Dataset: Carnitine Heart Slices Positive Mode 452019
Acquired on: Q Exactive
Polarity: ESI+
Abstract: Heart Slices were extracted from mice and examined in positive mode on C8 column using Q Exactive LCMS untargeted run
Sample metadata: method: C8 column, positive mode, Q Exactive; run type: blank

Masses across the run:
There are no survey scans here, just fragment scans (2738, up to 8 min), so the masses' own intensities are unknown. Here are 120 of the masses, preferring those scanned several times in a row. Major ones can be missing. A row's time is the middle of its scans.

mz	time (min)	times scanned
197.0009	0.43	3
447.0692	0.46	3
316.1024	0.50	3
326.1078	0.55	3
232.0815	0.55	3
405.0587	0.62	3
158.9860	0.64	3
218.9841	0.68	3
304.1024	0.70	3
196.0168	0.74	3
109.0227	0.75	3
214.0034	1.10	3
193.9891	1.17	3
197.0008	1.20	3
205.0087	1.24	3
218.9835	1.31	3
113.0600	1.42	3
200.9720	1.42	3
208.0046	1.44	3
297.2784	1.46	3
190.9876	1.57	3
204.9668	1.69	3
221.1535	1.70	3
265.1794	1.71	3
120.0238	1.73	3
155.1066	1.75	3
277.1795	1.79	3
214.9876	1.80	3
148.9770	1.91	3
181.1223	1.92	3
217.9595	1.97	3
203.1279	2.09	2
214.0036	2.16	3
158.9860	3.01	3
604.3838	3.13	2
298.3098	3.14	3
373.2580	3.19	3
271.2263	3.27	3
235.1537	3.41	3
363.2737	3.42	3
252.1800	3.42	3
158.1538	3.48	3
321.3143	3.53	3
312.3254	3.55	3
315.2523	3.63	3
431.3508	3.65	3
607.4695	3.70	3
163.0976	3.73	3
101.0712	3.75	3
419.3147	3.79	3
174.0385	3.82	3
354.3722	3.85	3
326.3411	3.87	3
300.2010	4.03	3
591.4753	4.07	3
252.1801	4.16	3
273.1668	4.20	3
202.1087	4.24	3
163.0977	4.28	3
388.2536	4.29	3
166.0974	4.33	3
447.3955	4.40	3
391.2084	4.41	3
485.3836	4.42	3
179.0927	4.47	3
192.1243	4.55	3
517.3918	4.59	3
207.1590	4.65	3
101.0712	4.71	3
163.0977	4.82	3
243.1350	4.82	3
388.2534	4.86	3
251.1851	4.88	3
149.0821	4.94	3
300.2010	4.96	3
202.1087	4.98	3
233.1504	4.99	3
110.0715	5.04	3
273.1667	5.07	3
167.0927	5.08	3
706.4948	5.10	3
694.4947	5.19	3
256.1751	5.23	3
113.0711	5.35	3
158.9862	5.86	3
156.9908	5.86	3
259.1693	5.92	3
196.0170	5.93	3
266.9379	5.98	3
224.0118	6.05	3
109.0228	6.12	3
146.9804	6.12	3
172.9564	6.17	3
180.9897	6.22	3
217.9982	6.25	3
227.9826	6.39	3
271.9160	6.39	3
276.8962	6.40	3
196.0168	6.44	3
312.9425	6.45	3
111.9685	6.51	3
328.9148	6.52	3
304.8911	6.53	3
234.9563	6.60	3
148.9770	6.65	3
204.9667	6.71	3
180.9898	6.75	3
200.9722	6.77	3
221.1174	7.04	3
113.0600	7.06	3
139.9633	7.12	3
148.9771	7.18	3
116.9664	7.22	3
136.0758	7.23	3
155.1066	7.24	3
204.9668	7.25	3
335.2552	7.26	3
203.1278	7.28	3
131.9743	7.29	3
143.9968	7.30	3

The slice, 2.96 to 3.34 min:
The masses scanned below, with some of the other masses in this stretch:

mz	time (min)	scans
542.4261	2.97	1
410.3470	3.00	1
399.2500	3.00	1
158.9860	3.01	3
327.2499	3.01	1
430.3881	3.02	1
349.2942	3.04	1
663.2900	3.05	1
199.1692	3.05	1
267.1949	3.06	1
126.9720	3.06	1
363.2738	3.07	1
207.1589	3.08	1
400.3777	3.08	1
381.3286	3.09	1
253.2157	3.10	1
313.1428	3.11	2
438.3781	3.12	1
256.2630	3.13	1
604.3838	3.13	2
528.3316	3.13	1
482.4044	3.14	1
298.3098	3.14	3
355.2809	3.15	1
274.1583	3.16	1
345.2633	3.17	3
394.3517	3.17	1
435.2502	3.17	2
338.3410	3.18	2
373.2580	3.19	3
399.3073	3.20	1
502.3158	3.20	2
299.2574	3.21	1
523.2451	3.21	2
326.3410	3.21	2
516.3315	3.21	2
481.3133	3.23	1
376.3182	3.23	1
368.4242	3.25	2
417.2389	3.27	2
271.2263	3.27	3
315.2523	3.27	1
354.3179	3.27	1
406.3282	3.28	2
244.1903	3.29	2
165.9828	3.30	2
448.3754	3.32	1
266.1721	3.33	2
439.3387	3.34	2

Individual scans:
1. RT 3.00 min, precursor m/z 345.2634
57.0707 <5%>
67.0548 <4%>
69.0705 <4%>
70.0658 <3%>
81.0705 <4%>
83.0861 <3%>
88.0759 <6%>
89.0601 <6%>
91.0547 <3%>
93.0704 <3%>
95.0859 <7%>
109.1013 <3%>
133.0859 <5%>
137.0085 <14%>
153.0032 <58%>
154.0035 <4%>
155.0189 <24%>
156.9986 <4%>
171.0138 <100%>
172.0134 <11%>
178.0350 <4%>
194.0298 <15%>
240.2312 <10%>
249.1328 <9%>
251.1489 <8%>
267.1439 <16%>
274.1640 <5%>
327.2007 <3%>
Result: Low-mass fragments fit 133.0859 C6H13O3+, 95.0859 C7H11+, 89.0601 C4H9O2+, 88.0759 C4H10NO+.

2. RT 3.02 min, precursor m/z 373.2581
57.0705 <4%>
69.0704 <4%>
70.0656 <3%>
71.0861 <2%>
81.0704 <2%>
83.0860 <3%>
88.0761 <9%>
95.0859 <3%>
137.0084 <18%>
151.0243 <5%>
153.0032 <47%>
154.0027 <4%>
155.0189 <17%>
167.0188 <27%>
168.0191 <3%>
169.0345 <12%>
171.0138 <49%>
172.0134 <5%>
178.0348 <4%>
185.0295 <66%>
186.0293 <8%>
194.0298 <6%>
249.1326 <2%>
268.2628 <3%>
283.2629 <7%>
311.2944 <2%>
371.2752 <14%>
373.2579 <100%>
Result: Low-mass fragments fit 88.0761 C4H10NO+, 69.0704 C5H9+, 57.0705 C4H9+.

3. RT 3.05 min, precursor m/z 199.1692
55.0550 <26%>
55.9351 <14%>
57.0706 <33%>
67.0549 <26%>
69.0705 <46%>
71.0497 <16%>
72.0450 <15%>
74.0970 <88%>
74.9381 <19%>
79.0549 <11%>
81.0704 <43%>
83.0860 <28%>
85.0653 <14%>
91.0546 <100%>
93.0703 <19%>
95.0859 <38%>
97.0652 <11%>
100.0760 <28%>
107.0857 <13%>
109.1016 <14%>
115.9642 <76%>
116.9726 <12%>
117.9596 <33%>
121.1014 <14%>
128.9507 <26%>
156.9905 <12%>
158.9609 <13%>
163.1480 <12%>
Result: The ion is C12H23O2+.
Peak formulas, by exact mass: 55.0550 = C4H7+; 57.0706 = C4H9+; 67.0549 = C5H7+; 69.0705 = C5H9+; 71.0497 = C4H7O+; 79.0549 = C6H7+; 81.0704 = C6H9+; 83.0860 = C6H11+; 85.0653 = C5H9O+; 91.0546 = C7H7+; 93.0703 = C7H9+; 95.0859 = C7H11+; 97.0652 = C6H9O+; 107.0857 = C8H11+; 109.1016 = C8H13+ (C4H10O2 lost); 121.1014 = C9H13+; 163.1480 = C12H19+ (2 H2O lost)

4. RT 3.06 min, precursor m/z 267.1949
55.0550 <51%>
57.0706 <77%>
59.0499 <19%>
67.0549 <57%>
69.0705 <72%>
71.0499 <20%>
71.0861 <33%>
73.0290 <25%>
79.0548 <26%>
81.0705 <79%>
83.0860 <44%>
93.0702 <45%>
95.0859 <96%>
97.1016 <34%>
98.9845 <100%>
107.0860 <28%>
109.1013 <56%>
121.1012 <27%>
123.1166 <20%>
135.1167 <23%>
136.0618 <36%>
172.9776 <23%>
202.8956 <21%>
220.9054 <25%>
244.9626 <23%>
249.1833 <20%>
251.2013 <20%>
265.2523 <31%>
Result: The ion is C16H27O3+. A better scan would help confirm this.
Peak formulas, by exact mass: 55.0550 = C4H7+; 57.0706 = C4H9+; 59.0499 = C3H7O+; 67.0549 = C5H7+; 69.0705 = C5H9+; 71.0499 = C4H7O+; 71.0861 = C5H11+; 73.0290 = C3H5O2+; 79.0548 = C6H7+; 81.0705 = C6H9+; 83.0860 = C6H11+; 93.0702 = C7H9+; 95.0859 = C7H11+; 97.1016 = C7H13+; 107.0860 = C8H11+; 109.1013 = C8H13+; 121.1012 = C9H13+; 123.1166 = C9H15+; 135.1167 = C10H15+

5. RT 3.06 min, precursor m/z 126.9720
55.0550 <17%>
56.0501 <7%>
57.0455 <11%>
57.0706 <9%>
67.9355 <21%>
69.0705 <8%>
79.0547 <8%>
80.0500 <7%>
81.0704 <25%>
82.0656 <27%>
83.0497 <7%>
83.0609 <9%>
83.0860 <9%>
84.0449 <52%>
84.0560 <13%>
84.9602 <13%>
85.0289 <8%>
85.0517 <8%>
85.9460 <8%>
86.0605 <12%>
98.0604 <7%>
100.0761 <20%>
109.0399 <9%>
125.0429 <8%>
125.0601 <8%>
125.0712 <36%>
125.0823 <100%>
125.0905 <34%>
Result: Unassigned.

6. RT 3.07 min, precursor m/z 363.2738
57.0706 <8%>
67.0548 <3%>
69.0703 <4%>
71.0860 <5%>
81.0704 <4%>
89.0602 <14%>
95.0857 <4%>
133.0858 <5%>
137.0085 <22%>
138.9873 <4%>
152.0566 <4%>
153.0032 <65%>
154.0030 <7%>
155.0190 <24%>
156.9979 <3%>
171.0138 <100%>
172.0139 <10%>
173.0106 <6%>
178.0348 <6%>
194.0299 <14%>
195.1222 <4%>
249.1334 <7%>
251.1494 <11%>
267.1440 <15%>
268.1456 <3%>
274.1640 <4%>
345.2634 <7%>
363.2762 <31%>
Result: Low-mass fragments fit 89.0602 C4H9O2+, 57.0706 C4H9+.

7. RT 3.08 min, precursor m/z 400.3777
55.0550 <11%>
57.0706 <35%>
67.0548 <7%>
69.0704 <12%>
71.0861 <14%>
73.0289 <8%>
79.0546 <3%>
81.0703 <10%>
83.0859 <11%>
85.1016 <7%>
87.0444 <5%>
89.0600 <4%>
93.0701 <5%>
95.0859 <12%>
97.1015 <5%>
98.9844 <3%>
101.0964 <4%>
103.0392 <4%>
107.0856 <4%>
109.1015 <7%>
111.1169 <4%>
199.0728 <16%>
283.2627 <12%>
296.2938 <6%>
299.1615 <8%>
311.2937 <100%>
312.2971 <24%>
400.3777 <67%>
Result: Ranked ion formulas (unconfirmed): C24H50NO3+ 0.69. The first would be C24H49NO3 as [M+H]+. Under C24H50NO3+: peaks explained: 311.2937 C20H39O2+, 283.2627 C18H35O2+, 111.1169 C8H15+, 109.1015 C8H13+, 101.0964 C6H13O+, 97.1015 C7H13+, 95.0859 C7H11+, 93.0701 C7H9+, 87.0444 C4H7O2+, 85.1016 C6H13+, 83.0859 C6H11+, 81.0703 C6H9+, 73.0289 C3H5O2+, 71.0861 C5H11+, 69.0704 C5H9+, 67.0548 C5H7+, 57.0706 C4H9+, 55.0550 C4H7+.

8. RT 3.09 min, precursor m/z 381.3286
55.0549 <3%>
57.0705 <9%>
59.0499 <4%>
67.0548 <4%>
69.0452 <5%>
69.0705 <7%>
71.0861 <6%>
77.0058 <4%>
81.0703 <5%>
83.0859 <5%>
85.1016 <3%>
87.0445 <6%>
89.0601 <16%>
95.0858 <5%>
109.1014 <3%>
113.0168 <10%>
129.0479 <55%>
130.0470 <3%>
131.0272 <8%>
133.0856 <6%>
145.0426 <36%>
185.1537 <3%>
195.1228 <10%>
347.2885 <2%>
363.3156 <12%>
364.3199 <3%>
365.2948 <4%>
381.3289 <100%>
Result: Low-mass fragments fit 109.1014 C8H13+, 95.0858 C7H11+, 89.0601 C4H9O2+, 87.0445 C4H7O2+, 85.1016 C6H13+, 83.0859 C6H11+, 81.0703 C6H9+, 71.0861 C5H11+, 69.0705 C5H9+, 69.0452 C3H5N2+, 67.0548 C5H7+, 57.0705 C4H9+, 55.0549 C4H7+. Possible markers: 89.0601 (polyethylene glycol unit).

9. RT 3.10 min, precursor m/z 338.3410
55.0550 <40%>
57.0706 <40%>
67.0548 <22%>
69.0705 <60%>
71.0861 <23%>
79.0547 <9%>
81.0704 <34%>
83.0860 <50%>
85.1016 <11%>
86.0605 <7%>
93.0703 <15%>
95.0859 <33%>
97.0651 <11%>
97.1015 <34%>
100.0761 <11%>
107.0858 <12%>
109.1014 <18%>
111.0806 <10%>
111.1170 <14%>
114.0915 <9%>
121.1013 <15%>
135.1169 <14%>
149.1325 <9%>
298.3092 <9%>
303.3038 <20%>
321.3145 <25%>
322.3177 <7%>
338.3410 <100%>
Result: C22H43NO, seen as [M+H]+: FA 22:1 amide. Compound class: fatty acid amide.
Peak formulas, by exact mass: 55.0550 = C4H7+; 57.0706 = C4H9+; 67.0548 = C5H7+; 69.0705 = C5H9+; 71.0861 = C5H11+; 79.0547 = C6H7+; 81.0704 = C6H9+; 83.0860 = C6H11+; 85.1016 = C6H13+; 86.0605 = C4H8NO+; 93.0703 = C7H9+; 95.0859 = C7H11+; 97.0651 = C6H9O+; 97.1015 = C7H13+; 100.0761 = C5H10NO+; 107.0858 = C8H11+; 109.1014 = C8H13+; 111.0806 = C7H11O+; 111.1170 = C8H15+; 114.0915 = C6H12NO+; 121.1013 = C9H13+; 135.1169 = C10H15+; 149.1325 = C11H17+; 321.3145 = C22H41O+ (NH3 lost); 338.3410 = C22H44NO+ (precursor)

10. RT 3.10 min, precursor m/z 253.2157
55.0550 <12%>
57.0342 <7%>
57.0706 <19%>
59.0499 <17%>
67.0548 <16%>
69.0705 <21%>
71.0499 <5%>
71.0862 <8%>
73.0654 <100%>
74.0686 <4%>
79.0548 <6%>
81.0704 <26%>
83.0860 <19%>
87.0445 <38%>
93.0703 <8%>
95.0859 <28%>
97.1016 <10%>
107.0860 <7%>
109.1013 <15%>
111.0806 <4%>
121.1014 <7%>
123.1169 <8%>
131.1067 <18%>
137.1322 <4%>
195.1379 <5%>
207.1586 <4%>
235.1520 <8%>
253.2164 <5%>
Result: The ion is C16H29O2+.
Peak formulas, by exact mass: 55.0550 = C4H7+; 57.0342 = C3H5O+; 57.0706 = C4H9+; 59.0499 = C3H7O+; 67.0548 = C5H7+; 69.0705 = C5H9+; 71.0499 = C4H7O+; 71.0862 = C5H11+; 73.0654 = C4H9O+; 79.0548 = C6H7+; 81.0704 = C6H9+; 83.0860 = C6H11+; 87.0445 = C4H7O2+; 93.0703 = C7H9+; 95.0859 = C7H11+; 97.1016 = C7H13+; 107.0860 = C8H11+; 109.1013 = C8H13+; 111.0806 = C7H11O+; 121.1014 = C9H13+; 123.1169 = C9H15+; 131.1067 = C7H15O2+; 137.1322 = C10H17+; 195.1379 = C12H19O2+ (C4H10 lost); 253.2164 = C16H29O2+ (precursor)

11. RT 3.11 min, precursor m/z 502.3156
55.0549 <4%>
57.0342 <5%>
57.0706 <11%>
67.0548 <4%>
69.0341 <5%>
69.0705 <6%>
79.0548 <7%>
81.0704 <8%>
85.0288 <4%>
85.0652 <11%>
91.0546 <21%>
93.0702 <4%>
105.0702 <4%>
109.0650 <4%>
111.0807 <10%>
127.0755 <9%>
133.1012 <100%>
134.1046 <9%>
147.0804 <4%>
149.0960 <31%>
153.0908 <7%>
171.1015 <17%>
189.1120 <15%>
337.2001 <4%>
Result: Level 3: C29H40O6 | [M+NH4]+ | CCCc1ccc(C2OC(C(O)CO)C3OC(c4ccc(CCC)cc4)OC(CCC)C3O2)cc1 or isomer.
Peak formulas, by exact mass: 79.0548 = C6H7+; 85.0652 = C5H9O+; 91.0546 = C7H7+; 105.0702 = C8H9+; 109.0650 = C7H9O+; 133.1012 = C10H13+; 147.0804 = C10H11O+; 149.0960 = C10H13O+; 153.0908 = C9H13O2+; 171.1015 = C9H15O3+; 189.1120 = C9H17O4+

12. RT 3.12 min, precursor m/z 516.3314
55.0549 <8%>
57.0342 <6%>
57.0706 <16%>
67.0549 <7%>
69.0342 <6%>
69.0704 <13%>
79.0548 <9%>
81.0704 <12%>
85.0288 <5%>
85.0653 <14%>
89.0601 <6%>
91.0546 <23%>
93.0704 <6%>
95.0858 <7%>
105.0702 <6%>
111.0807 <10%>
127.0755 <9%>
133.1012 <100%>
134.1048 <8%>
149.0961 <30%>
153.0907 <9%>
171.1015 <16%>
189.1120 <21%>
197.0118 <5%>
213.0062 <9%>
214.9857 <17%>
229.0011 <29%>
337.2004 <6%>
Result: Likely formula C30H42O6 ([M+NH4]+, ion C30H46NO6+).
Peak formulas, by exact mass: 55.0549 = C4H7+; 57.0342 = C3H5O+; 57.0706 = C4H9+; 67.0549 = C5H7+; 69.0342 = C4H5O+; 69.0704 = C5H9+; 79.0548 = C6H7+; 81.0704 = C6H9+; 85.0288 = C4H5O2+; 85.0653 = C5H9O+; 91.0546 = C7H7+; 93.0704 = C7H9+; 95.0858 = C7H11+; 105.0702 = C8H9+; 111.0807 = C7H11O+; 127.0755 = C7H11O2+; 133.1012 = C10H13+; 149.0961 = C10H13O+; 153.0907 = C9H13O2+; 171.1015 = C9H15O3+; 189.1120 = C9H17O4+; 337.2004 = C19H29O5+

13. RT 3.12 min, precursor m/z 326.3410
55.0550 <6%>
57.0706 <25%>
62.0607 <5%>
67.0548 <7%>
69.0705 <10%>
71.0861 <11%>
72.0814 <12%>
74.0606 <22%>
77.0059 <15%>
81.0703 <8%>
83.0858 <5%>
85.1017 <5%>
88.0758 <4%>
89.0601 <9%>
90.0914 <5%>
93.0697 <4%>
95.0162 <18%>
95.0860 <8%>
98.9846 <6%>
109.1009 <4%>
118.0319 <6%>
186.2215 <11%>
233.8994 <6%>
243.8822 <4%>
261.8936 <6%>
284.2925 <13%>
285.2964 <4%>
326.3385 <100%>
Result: Low-mass fragments fit 109.1009 C8H13+, 95.0860 C7H11+, 93.0697 C7H9+, 90.0914 C4H12NO+, 89.0601 C4H9O2+, 88.0758 C4H10NO+, 85.1017 C6H13+, 83.0858 C6H11+, 81.0703 C6H9+, 74.0606 C3H8NO+, 72.0814 C4H10N+, 71.0861 C5H11+, 69.0705 C5H9+, 67.0548 C5H7+, 62.0607 C2H8NO+, 57.0706 C4H9+. Possible markers: 89.0601 (polyethylene glycol unit).

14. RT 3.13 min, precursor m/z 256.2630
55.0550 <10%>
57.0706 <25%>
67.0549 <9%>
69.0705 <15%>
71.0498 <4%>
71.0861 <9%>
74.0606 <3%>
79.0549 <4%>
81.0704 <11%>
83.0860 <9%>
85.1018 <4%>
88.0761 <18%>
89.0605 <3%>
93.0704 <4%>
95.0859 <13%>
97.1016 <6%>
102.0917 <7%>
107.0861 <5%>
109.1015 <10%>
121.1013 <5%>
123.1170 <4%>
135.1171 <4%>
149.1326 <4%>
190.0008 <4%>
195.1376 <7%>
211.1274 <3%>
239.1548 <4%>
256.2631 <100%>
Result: Level 3: C16H33NO | [M+H]+ | Palmitamide or isomer | CCCCCCCCCCCCCCCC(N)=O Branching and double-bond position are not determined by this spectrum.
Peak formulas, by exact mass: 55.0550 = C4H7+; 57.0706 = C4H9+; 69.0705 = C5H9+; 71.0861 = C5H11+; 74.0606 = C3H8NO+; 81.0704 = C6H9+; 83.0860 = C6H11+; 85.1018 = C6H13+; 88.0761 = C4H10NO+; 93.0704 = C7H9+; 95.0859 = C7H11+; 97.1016 = C7H13+; 102.0917 = C5H12NO+; 107.0861 = C8H11+; 109.1015 = C8H13+; 121.1013 = C9H13+; 123.1170 = C9H15+; 256.2631 = C16H34NO+ (precursor)

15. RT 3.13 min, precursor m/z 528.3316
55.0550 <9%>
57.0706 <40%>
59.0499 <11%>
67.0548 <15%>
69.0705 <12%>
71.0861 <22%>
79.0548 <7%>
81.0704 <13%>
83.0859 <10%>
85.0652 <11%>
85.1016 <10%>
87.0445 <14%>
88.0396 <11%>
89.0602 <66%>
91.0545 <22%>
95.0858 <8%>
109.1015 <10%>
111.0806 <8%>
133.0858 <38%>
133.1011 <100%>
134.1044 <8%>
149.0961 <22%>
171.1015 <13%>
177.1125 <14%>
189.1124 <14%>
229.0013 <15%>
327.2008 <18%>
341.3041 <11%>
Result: Low-mass fragments fit 171.1015 C9H15O3+, 149.0961 C10H13O+, 133.1011 C10H13+, 133.0858 C6H13O3+, 111.0806 C7H11O+, 109.1015 C8H13+, 95.0858 C7H11+, 91.0545 C7H7+, 89.0602 C4H9O2+, 88.0396 C3H6NO2+, 87.0445 C4H7O2+, 85.1016 C6H13+, 85.0652 C5H9O+, 83.0859 C6H11+, 81.0704 C6H9+, 79.0548 C6H7+, 71.0861 C5H11+, 69.0705 C5H9+, 67.0548 C5H7+. Possible markers: 133.0858 (polyethylene glycol unit), 91.0545 (benzyl or tropylium), 89.0602 (polyethylene glycol unit).

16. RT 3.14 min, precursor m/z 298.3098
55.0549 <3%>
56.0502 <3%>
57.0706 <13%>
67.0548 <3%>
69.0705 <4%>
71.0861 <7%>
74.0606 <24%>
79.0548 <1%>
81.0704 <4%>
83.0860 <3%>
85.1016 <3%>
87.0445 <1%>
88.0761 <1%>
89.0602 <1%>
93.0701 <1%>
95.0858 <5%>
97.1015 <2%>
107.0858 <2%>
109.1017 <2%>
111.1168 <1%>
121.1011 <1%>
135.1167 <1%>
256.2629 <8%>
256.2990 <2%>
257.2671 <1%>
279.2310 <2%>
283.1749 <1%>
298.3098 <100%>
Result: Likely formula C19H39NO ([M+H]+, ion C19H40NO+).
Possible structures for C19H39NO [M+H]+ (probability): N-hexadecyl-N-methylacetamide, CCCCCCCCCCCCCCCCN(C)C(C)=O (0.10); other (0.90)
Peak formulas, by exact mass: 55.0549 = C4H7+; 56.0502 = C3H6N+; 57.0706 = C4H9+; 67.0548 = C5H7+; 69.0705 = C5H9+; 71.0861 = C5H11+; 74.0606 = C3H8NO+; 79.0548 = C6H7+; 81.0704 = C6H9+; 83.0860 = C6H11+; 85.1016 = C6H13+; 88.0761 = C4H10NO+; 93.0701 = C7H9+; 95.0858 = C7H11+; 97.1015 = C7H13+; 107.0858 = C8H11+; 109.1017 = C8H13+; 111.1168 = C8H15+; 121.1011 = C9H13+; 135.1167 = C10H15+; 256.2629 = C16H34NO+ (C3H6 lost); 298.3098 = C19H40NO+ (precursor)

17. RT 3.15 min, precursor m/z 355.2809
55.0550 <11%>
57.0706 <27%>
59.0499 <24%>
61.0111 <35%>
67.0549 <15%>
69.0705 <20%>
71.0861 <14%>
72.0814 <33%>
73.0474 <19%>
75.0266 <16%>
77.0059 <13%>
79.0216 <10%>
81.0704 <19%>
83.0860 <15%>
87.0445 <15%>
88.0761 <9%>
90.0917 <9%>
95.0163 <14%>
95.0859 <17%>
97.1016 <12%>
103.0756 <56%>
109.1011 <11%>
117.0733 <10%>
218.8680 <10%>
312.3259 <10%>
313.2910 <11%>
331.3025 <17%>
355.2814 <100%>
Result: Low-mass fragments fit 109.1011 C8H13+, 103.0756 C5H11O2+, 97.1016 C7H13+, 95.0859 C7H11+, 90.0917 C4H12NO+, 88.0761 C4H10NO+, 87.0445 C4H7O2+, 83.0860 C6H11+, 81.0704 C6H9+, 72.0814 C4H10N+, 71.0861 C5H11+, 69.0705 C5H9+, 67.0549 C5H7+, 59.0499 C3H7O+, 57.0706 C4H9+, 55.0550 C4H7+.

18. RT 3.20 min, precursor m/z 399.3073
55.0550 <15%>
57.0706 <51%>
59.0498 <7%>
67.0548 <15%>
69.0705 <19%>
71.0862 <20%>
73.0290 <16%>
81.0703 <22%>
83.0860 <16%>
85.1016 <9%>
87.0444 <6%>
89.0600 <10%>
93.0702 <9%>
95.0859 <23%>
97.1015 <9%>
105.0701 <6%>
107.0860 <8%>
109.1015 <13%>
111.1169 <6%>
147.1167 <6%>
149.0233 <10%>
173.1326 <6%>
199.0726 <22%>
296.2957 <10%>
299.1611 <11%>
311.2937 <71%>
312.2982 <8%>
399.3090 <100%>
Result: Likely formula C21H44O5 ([M+Na]+, ion C21H44NaO5+). Class: Organooxygen compounds. This ion alone may not settle the call.
Peak formulas, by exact mass: 55.0550 = C4H7+; 57.0706 = C4H9+; 59.0498 = C3H7O+; 67.0548 = C5H7+; 69.0705 = C5H9+; 71.0862 = C5H11+; 73.0290 = C3H5O2+; 81.0703 = C6H9+; 83.0860 = C6H11+; 85.1016 = C6H13+; 87.0444 = C4H7O2+; 93.0702 = C7H9+; 95.0859 = C7H11+; 97.1015 = C7H13+; 105.0701 = C8H9+; 107.0860 = C8H11+; 109.1015 = C8H13+; 111.1169 = C8H15+; 147.1167 = C11H15+; 173.1326 = C13H17+; 311.2937 = C20H39O2+; 399.3090 = C21H44NaO5+ (precursor)

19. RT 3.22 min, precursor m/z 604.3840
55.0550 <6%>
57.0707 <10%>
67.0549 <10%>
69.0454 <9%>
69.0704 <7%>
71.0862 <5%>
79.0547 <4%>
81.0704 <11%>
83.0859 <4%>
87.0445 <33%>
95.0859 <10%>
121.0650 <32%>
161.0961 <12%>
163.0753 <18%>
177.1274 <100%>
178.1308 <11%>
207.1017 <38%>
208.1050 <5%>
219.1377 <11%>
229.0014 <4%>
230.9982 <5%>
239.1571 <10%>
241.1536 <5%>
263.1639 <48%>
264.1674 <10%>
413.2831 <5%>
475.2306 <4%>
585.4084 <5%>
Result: [M+NH4]+ of C34H50O8; probably Cc1cc(CCC(=O)OCCOCCOCCOC(=O)CCc2cc(C)c(O)c(C(C)(C)C)c2)cc(C(C)(C)C)c1O or a near isomer.
Possible structures for C34H50O8 [M+NH4]+ (probability): Cc1cc(CCC(=O)OCCOCCOCCOC(=O)CCc2cc(C)c(O)c(C(C)(C)C)c2)cc(C(C)(C)C)c1O (0.41); other (0.59)
Peak formulas, by exact mass: 55.0550 = C4H7+; 57.0707 = C4H9+; 67.0549 = C5H7+; 69.0704 = C5H9+; 71.0862 = C5H11+; 79.0547 = C6H7+; 81.0704 = C6H9+; 83.0859 = C6H11+; 87.0445 = C4H7O2+; 95.0859 = C7H11+; 121.0650 = C8H9O+; 161.0961 = C11H13O+; 163.0753 = C10H11O2+; 177.1274 = C12H17O+; 207.1017 = C12H15O3+; 219.1377 = C14H19O2+; 263.1639 = C16H23O3+

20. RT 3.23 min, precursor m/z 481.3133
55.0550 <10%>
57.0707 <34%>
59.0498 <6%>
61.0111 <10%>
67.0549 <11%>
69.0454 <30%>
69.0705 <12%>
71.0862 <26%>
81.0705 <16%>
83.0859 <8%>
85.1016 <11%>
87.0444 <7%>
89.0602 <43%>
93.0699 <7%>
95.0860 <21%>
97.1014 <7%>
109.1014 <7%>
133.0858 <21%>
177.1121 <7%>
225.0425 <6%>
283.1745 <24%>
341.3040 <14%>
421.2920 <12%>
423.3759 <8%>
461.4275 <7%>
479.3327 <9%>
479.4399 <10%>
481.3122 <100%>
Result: Precursor loses C2H4O2 to 421.2920. Low-mass fragments fit 133.0858 C6H13O3+, 109.1014 C8H13+, 97.1014 C7H13+, 95.0860 C7H11+, 93.0699 C7H9+, 89.0602 C4H9O2+, 87.0444 C4H7O2+, 85.1016 C6H13+, 83.0859 C6H11+, 81.0705 C6H9+, 71.0862 C5H11+, 69.0705 C5H9+, 69.0454 C3H5N2+, 67.0549 C5H7+, 59.0498 C3H7O+. Possible markers: 133.0858 (polyethylene glycol unit), 89.0602 (polyethylene glycol unit).

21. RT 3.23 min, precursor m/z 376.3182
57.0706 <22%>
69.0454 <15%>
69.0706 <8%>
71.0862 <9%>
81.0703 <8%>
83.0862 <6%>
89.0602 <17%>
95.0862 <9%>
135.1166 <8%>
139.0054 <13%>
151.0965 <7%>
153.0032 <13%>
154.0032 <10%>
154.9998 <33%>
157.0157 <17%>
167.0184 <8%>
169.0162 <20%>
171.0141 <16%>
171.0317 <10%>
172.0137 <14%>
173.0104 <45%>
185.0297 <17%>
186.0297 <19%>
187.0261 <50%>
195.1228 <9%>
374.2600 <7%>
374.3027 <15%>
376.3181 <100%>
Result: Low-mass fragments fit 135.1166 C10H15+, 95.0862 C7H11+, 89.0602 C4H9O2+, 83.0862 C6H11+, 81.0703 C6H9+, 71.0862 C5H11+, 69.0706 C5H9+, 69.0454 C3H5N2+. Possible markers: 89.0602 (polyethylene glycol unit).

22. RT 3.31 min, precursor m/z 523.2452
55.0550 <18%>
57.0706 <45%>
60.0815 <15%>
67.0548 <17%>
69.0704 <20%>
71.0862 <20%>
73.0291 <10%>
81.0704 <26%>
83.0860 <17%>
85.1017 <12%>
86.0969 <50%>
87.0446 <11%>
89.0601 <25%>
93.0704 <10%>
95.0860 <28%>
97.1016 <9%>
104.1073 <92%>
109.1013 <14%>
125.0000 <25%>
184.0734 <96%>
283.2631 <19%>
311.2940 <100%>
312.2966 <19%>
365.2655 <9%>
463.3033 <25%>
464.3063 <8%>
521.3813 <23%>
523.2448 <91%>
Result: This mass peaks at the same time as that of scan 11, and the two masses fit one molecule, C29H40O6, as [M+NH4]+ there and [M+K]+ here. Without that clue: Low-mass fragments fit 109.1013 C8H13+, 104.1073 C5H14NO+, 97.1016 C7H13+, 95.0860 C7H11+, 93.0704 C7H9+, 89.0601 C4H9O2+, 87.0446 C4H7O2+, 86.0969 C5H12N+, 85.1017 C6H13+, 83.0860 C6H11+, 81.0704 C6H9+, 73.0291 C3H5O2+, 71.0862 C5H11+, 69.0704 C5H9+, 67.0548 C5H7+, 55.0550 C4H7+. Possible markers: 104.1073 (choline), 89.0601 (polyethylene glycol unit).

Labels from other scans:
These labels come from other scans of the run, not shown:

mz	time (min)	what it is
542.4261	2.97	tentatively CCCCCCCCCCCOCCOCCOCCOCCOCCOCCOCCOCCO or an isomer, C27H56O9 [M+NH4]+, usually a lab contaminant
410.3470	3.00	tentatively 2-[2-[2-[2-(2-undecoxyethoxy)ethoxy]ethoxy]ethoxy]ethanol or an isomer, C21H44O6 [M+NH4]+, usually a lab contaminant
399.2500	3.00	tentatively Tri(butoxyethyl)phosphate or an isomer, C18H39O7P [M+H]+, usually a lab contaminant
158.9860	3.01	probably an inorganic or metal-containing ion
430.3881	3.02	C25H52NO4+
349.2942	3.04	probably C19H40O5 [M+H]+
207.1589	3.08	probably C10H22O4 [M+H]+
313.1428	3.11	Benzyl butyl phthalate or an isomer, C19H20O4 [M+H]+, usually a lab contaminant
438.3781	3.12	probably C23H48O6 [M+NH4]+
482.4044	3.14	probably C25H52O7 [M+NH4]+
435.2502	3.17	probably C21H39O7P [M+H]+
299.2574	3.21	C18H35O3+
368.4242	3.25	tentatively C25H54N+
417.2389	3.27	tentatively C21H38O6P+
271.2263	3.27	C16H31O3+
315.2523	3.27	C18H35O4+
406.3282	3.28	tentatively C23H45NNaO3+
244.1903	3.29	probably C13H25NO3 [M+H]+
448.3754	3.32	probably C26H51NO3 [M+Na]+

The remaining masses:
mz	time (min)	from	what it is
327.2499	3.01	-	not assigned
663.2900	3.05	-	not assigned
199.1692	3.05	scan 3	C12H23O2+
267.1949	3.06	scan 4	probably C16H27O3+
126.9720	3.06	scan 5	not assigned
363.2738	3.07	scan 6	not assigned
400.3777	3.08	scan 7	not assigned
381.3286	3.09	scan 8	not assigned
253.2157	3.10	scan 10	C16H29O2+
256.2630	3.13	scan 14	tentatively Palmitamide or an isomer, C16H33NO [M+H]+, usually a lab contaminant
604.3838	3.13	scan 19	likely Cc1cc(CCC(=O)OCCOCCOCCOC(=O)CCc2cc(C)c(O)c(C(C)(C)C)c2)cc(C(C)(C)C)c1O or an isomer, C34H50O8 [M+NH4]+, usually a lab contaminant
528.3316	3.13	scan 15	not assigned
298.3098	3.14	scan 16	probably C19H39NO [M+H]+
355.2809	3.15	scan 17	not assigned
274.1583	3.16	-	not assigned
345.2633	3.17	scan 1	not assigned
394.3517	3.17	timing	probably [M+NH4]+ of the molecule that gives 399.3073 (C21H44O5)
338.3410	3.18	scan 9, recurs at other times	putatively FA 22:1 amide, C22H43NO [M+H]+, usually a lab contaminant (perhaps background, or a peak's tail)
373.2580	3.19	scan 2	not assigned
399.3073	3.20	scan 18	probably C21H44O5 [M+Na]+
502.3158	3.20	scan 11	tentatively CCCc1ccc(C2OC(C(O)CO)C3OC(c4ccc(CCC)cc4)OC(CCC)C3O2)cc1 or an isomer, C29H40O6 [M+NH4]+
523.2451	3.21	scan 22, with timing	probably [M+K]+ of the molecule that gives 502.3158 (C29H40O6)
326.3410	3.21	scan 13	not assigned
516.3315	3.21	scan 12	probably C30H42O6 [M+NH4]+
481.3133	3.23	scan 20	not assigned
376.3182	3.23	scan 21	not assigned
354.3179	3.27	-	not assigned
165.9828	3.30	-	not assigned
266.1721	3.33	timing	probably [M+Na]+ of the molecule that gives 244.1903 (C13H25NO3)
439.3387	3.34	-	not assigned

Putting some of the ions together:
- At 3.20 min, 2 masses probably come from one molecule, C21H44O5: 399.3073 [M+Na]+ and 394.3517 [M+NH4]+.
- At 3.20 min, 2 masses probably come from one molecule, tentatively CCCc1ccc(C2OC(C(O)CO)C3OC(c4ccc(CCC)cc4)OC(CCC)C3O2)cc1 or an isomer (C29H40O6): 502.3158 [M+NH4]+ and 523.2451 [M+K]+.
- At 3.29 min, 2 masses probably come from one molecule, C13H25NO3: 244.1903 [M+H]+ and 266.1721 [M+Na]+.